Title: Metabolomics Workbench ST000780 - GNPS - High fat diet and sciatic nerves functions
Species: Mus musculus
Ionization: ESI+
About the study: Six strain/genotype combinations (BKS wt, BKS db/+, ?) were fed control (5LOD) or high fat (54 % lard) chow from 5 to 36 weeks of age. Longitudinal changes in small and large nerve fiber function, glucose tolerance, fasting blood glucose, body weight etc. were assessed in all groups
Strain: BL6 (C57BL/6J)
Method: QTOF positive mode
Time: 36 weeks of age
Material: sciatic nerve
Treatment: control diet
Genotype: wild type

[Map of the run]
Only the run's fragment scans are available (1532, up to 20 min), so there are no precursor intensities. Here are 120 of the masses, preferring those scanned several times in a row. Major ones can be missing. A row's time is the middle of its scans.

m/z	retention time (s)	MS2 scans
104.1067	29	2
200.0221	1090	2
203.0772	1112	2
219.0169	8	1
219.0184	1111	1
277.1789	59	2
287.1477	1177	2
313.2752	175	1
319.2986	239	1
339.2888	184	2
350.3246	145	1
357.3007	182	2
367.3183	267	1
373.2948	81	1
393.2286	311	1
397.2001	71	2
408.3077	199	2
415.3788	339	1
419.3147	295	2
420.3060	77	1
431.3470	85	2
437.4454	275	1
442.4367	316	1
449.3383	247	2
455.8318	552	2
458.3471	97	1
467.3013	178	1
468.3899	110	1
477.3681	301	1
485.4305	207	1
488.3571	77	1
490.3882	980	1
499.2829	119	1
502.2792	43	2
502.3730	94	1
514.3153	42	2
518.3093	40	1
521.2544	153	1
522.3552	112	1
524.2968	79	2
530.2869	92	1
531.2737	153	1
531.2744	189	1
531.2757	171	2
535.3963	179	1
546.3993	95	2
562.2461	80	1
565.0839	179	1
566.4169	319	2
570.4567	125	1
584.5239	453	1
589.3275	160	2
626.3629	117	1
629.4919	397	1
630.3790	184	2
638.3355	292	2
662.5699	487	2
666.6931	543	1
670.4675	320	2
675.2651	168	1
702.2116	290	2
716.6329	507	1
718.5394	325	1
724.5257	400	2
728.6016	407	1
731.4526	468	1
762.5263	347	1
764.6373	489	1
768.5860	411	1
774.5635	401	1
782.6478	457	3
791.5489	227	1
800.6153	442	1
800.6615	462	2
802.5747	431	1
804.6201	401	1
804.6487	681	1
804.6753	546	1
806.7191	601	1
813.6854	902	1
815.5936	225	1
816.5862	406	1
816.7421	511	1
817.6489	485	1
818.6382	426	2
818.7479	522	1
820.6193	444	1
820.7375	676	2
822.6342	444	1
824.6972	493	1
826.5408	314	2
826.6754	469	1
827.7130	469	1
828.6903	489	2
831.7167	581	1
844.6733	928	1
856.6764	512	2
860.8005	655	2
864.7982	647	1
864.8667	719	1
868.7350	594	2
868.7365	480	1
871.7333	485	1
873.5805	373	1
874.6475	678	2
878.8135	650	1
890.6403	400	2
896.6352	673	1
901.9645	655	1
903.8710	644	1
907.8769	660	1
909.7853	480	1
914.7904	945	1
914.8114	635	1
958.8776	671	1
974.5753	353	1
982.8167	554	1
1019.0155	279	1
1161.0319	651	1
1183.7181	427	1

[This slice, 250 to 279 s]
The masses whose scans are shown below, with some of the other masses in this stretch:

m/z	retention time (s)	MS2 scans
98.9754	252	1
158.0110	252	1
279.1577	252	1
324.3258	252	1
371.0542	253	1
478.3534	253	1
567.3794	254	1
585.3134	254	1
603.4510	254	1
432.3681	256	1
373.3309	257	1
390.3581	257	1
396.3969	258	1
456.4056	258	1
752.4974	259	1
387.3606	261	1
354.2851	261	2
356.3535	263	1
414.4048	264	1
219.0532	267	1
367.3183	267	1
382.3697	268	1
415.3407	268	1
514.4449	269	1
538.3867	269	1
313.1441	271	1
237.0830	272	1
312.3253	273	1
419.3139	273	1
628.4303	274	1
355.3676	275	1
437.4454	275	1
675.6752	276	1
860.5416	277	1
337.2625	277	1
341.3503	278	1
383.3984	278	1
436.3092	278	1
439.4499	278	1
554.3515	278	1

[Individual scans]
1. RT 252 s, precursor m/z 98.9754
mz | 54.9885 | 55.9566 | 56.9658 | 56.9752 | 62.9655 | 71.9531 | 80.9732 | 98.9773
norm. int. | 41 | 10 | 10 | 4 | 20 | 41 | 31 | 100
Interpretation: Likely inorganic or metal-containing ion. Estimated probability 0.80.

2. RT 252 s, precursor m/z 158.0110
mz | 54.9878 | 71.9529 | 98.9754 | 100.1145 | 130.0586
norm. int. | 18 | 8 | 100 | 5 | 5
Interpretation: Likely inorganic or metal-containing ion. Estimated probability 0.80.

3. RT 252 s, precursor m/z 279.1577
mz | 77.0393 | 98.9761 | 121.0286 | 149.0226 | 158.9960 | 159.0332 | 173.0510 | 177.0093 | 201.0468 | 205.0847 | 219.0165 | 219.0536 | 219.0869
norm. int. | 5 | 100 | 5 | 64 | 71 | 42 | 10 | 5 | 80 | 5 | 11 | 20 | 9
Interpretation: Probably not a sample metabolite as such: calcium adduct ion, CaC10H27N2O4+. Estimated probability 0.73.

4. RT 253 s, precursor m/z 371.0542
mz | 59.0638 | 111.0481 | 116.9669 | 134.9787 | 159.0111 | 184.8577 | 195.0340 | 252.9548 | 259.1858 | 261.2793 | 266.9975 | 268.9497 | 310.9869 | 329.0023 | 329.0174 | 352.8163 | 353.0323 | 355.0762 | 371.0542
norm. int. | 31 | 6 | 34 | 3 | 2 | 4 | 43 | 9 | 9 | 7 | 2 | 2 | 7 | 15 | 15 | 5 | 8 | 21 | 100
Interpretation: Ion formula probably C22H11O6+. Possibly formed in the source.

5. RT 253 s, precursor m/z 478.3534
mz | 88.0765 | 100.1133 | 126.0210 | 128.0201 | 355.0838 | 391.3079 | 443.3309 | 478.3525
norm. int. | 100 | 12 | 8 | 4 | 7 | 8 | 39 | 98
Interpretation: Ion formula probably C28H48NO5+. A better scan would help confirm this. Estimated probability 0.70.
Fragment ions:
88.0765: C4H10NO+
100.1133: C6H14N+
478.3525: C28H48NO5+ (precursor)

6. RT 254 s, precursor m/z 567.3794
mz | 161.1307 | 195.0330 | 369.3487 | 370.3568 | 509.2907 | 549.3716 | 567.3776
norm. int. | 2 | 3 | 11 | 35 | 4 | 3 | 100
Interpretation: C29H56N2NaO5S+; most likely C29H56N2O5S as [M+Na]+. No structure assigned. Another ion of the same compound would help confirm this. Estimated probability 0.85.
Fragment ions:
195.0330: C6H11O5S+
549.3716: C29H54N2NaO4S+ loss of H2O
567.3776: C29H56N2NaO5S+ (precursor)

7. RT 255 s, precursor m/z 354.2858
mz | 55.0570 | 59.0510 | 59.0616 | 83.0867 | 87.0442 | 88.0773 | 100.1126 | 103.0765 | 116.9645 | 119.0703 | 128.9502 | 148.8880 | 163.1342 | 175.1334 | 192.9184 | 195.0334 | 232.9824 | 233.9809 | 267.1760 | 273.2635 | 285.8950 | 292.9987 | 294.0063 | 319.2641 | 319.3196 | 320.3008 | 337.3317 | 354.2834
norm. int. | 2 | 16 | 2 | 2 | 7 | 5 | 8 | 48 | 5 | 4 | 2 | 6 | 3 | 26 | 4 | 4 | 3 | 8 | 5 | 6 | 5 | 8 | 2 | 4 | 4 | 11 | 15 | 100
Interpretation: Precursor loses H2S to 320.3008. Low-mass fragments fit 119.0703 C5H11O3+, 103.0765 C5H11O2+, 100.1126 C6H14N+, 87.0442 C4H7O2+. No confident formula. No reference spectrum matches.

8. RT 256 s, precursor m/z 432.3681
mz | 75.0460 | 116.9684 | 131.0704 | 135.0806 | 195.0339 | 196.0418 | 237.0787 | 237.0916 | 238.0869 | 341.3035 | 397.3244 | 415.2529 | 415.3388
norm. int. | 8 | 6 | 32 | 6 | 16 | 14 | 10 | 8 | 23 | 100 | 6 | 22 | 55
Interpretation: Ion formula probably C24H50NO5+.

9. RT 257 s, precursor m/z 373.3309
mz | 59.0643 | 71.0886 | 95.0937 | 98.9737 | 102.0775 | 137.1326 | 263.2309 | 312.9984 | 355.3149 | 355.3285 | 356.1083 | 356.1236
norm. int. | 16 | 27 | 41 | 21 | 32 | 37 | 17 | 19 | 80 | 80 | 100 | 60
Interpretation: Ion formula probably C22H45O4+. A better scan would help confirm this.

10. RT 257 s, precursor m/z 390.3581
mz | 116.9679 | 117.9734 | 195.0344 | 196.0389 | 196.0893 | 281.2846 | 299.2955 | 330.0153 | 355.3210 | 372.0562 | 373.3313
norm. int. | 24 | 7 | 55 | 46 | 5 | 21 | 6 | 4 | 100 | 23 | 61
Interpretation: C22H48NO4+; most likely C22H44O4 as [M+NH4]+. No structure assigned. Estimated probability 0.98. Class: Glycerolipids.
Fragment ions:
281.2846: C19H37O+
299.2955: C19H39O2+ loss of C3H9NO2
355.3210: C22H43O3+ loss of H2O + NH3
373.3313: C22H45O4+ loss of NH3

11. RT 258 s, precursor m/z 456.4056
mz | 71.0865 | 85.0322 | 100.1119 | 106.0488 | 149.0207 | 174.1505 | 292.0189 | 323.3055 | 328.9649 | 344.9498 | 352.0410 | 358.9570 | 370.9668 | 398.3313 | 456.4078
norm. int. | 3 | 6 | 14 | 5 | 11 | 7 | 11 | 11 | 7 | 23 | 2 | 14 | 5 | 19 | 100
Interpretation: Low-mass fragments fit 106.0488 C3H8NO3+, 100.1119 C6H14N+, 71.0865 C5H11+. No confident formula. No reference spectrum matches.

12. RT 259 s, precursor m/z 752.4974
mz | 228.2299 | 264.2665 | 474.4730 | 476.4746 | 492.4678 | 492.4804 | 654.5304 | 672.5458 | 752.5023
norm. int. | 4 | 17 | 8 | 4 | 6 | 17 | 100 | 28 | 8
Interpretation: C38H74NO11S+; most likely C38H73NO11S as [M+H]+. No structure assigned. Estimated probability 0.95. Class: Sphingolipids.
Fragment ions:
492.4804: C32H62NO2+
654.5304: C38H72NO7+ loss of H2O4S
672.5458: C38H74NO8+ loss of SO3
752.5023: C38H74NO11S+ (precursor)

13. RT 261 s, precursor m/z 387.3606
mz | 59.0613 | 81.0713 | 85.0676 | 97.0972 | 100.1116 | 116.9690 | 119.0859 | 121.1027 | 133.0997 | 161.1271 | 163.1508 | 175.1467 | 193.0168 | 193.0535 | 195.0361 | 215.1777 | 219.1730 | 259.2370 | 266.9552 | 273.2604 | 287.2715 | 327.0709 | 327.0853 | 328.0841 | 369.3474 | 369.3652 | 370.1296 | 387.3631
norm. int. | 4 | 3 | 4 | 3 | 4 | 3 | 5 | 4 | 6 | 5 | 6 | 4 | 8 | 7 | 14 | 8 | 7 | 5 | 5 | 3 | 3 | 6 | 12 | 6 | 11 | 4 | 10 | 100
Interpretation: Ion formula probably C27H47O+.

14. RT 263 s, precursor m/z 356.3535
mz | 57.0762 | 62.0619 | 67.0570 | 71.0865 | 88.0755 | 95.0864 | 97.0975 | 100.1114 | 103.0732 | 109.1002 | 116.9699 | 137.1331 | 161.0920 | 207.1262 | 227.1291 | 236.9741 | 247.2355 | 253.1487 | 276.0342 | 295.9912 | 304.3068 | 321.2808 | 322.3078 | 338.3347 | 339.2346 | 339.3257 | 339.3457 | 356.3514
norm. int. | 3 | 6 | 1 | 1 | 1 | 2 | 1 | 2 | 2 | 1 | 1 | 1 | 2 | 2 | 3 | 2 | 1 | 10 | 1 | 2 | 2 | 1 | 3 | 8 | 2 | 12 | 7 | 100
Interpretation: Ion formula probably C22H46NO2+.

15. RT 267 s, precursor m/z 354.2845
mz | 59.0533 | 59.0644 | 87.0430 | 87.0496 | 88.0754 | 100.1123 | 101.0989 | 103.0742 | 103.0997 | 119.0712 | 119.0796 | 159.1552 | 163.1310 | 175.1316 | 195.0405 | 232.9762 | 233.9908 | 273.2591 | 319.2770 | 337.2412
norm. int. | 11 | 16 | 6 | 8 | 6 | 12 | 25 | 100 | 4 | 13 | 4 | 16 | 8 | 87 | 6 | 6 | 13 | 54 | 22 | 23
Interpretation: Low-mass fragments fit 119.0712 C5H11O3+, 100.1123 C6H14N+, 88.0754 C4H10NO+, 87.0430 C4H7O2+. No confident formula. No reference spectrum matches.

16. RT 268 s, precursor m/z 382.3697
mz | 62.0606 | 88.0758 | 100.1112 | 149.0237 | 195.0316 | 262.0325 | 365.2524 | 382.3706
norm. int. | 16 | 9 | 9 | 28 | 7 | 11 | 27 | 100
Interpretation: Ion formula probably C24H48NO2+. A better scan would help confirm this.

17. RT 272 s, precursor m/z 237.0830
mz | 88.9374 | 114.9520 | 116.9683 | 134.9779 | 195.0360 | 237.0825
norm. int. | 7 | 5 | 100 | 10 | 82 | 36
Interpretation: Likely inorganic or metal-containing ion. Estimated probability 0.93.

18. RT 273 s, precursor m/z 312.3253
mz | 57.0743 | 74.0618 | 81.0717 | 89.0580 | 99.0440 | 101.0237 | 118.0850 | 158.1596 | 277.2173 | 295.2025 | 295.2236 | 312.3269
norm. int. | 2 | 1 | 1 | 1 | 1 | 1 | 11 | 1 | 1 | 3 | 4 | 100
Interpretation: Ion formula probably C20H42NO+. The call may need more than this one scan.

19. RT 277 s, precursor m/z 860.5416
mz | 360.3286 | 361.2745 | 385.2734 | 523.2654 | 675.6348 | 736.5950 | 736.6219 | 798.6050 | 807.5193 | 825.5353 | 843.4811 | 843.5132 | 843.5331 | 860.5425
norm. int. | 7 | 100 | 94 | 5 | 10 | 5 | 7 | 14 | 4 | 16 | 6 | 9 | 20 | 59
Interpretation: C48H79NO10P+; most likely C48H75O10P as [M+NH4]+. No structure assigned. Estimated probability 0.77.
Fragment ions:
360.3286: C24H42NO+
361.2745: C23H37O3+
523.2654: C24H44O10P+
807.5193: C45H76O10P+ loss of C3H3N
843.5132: C48H76O10P+ loss of NH3
860.5425: C48H79NO10P+ (precursor)

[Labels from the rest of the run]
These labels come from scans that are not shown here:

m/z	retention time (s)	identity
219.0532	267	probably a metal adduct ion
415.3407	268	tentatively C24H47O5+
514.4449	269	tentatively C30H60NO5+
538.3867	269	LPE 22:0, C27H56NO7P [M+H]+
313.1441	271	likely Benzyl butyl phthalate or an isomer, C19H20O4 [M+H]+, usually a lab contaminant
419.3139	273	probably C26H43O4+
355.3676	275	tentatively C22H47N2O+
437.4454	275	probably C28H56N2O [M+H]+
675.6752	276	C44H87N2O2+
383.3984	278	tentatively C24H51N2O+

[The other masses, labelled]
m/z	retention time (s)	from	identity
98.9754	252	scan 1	probably an inorganic or metal-containing ion
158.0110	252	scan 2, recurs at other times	probably an inorganic or metal-containing ion (perhaps background, or a peak's tail)
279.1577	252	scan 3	probably a calcium adduct ion
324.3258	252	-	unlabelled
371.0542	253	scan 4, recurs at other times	tentatively C22H11O6+ (perhaps background, or a peak's tail)
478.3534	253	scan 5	tentatively C28H48NO5+
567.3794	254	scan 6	probably C29H56N2O5S [M+Na]+
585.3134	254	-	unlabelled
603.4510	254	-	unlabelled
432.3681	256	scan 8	tentatively C24H50NO5+
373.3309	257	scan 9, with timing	probably [M+H]+ of the molecule that gives 390.3581 (C22H44O4)
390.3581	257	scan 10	probably C22H44O4 [M+NH4]+
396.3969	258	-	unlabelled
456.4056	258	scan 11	unlabelled
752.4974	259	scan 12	probably C38H73NO11S [M+H]+
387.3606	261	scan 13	tentatively C27H47O+
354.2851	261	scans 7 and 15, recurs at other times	unlabelled (perhaps background, or a peak's tail)
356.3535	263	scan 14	tentatively C22H46NO2+
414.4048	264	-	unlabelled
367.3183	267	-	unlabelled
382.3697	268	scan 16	tentatively C24H48NO2+
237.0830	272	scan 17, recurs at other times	probably an inorganic or metal-containing ion (perhaps background, or a peak's tail)
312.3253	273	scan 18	tentatively C20H42NO+
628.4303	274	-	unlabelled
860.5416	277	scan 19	probably C48H75O10P [M+NH4]+
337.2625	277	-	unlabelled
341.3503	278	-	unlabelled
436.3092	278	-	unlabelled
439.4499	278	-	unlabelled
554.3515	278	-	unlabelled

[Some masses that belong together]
- At 257 s, 2 masses probably come from one molecule, C22H44O4: 390.3581 [M+NH4]+ and 373.3309 [M+H]+.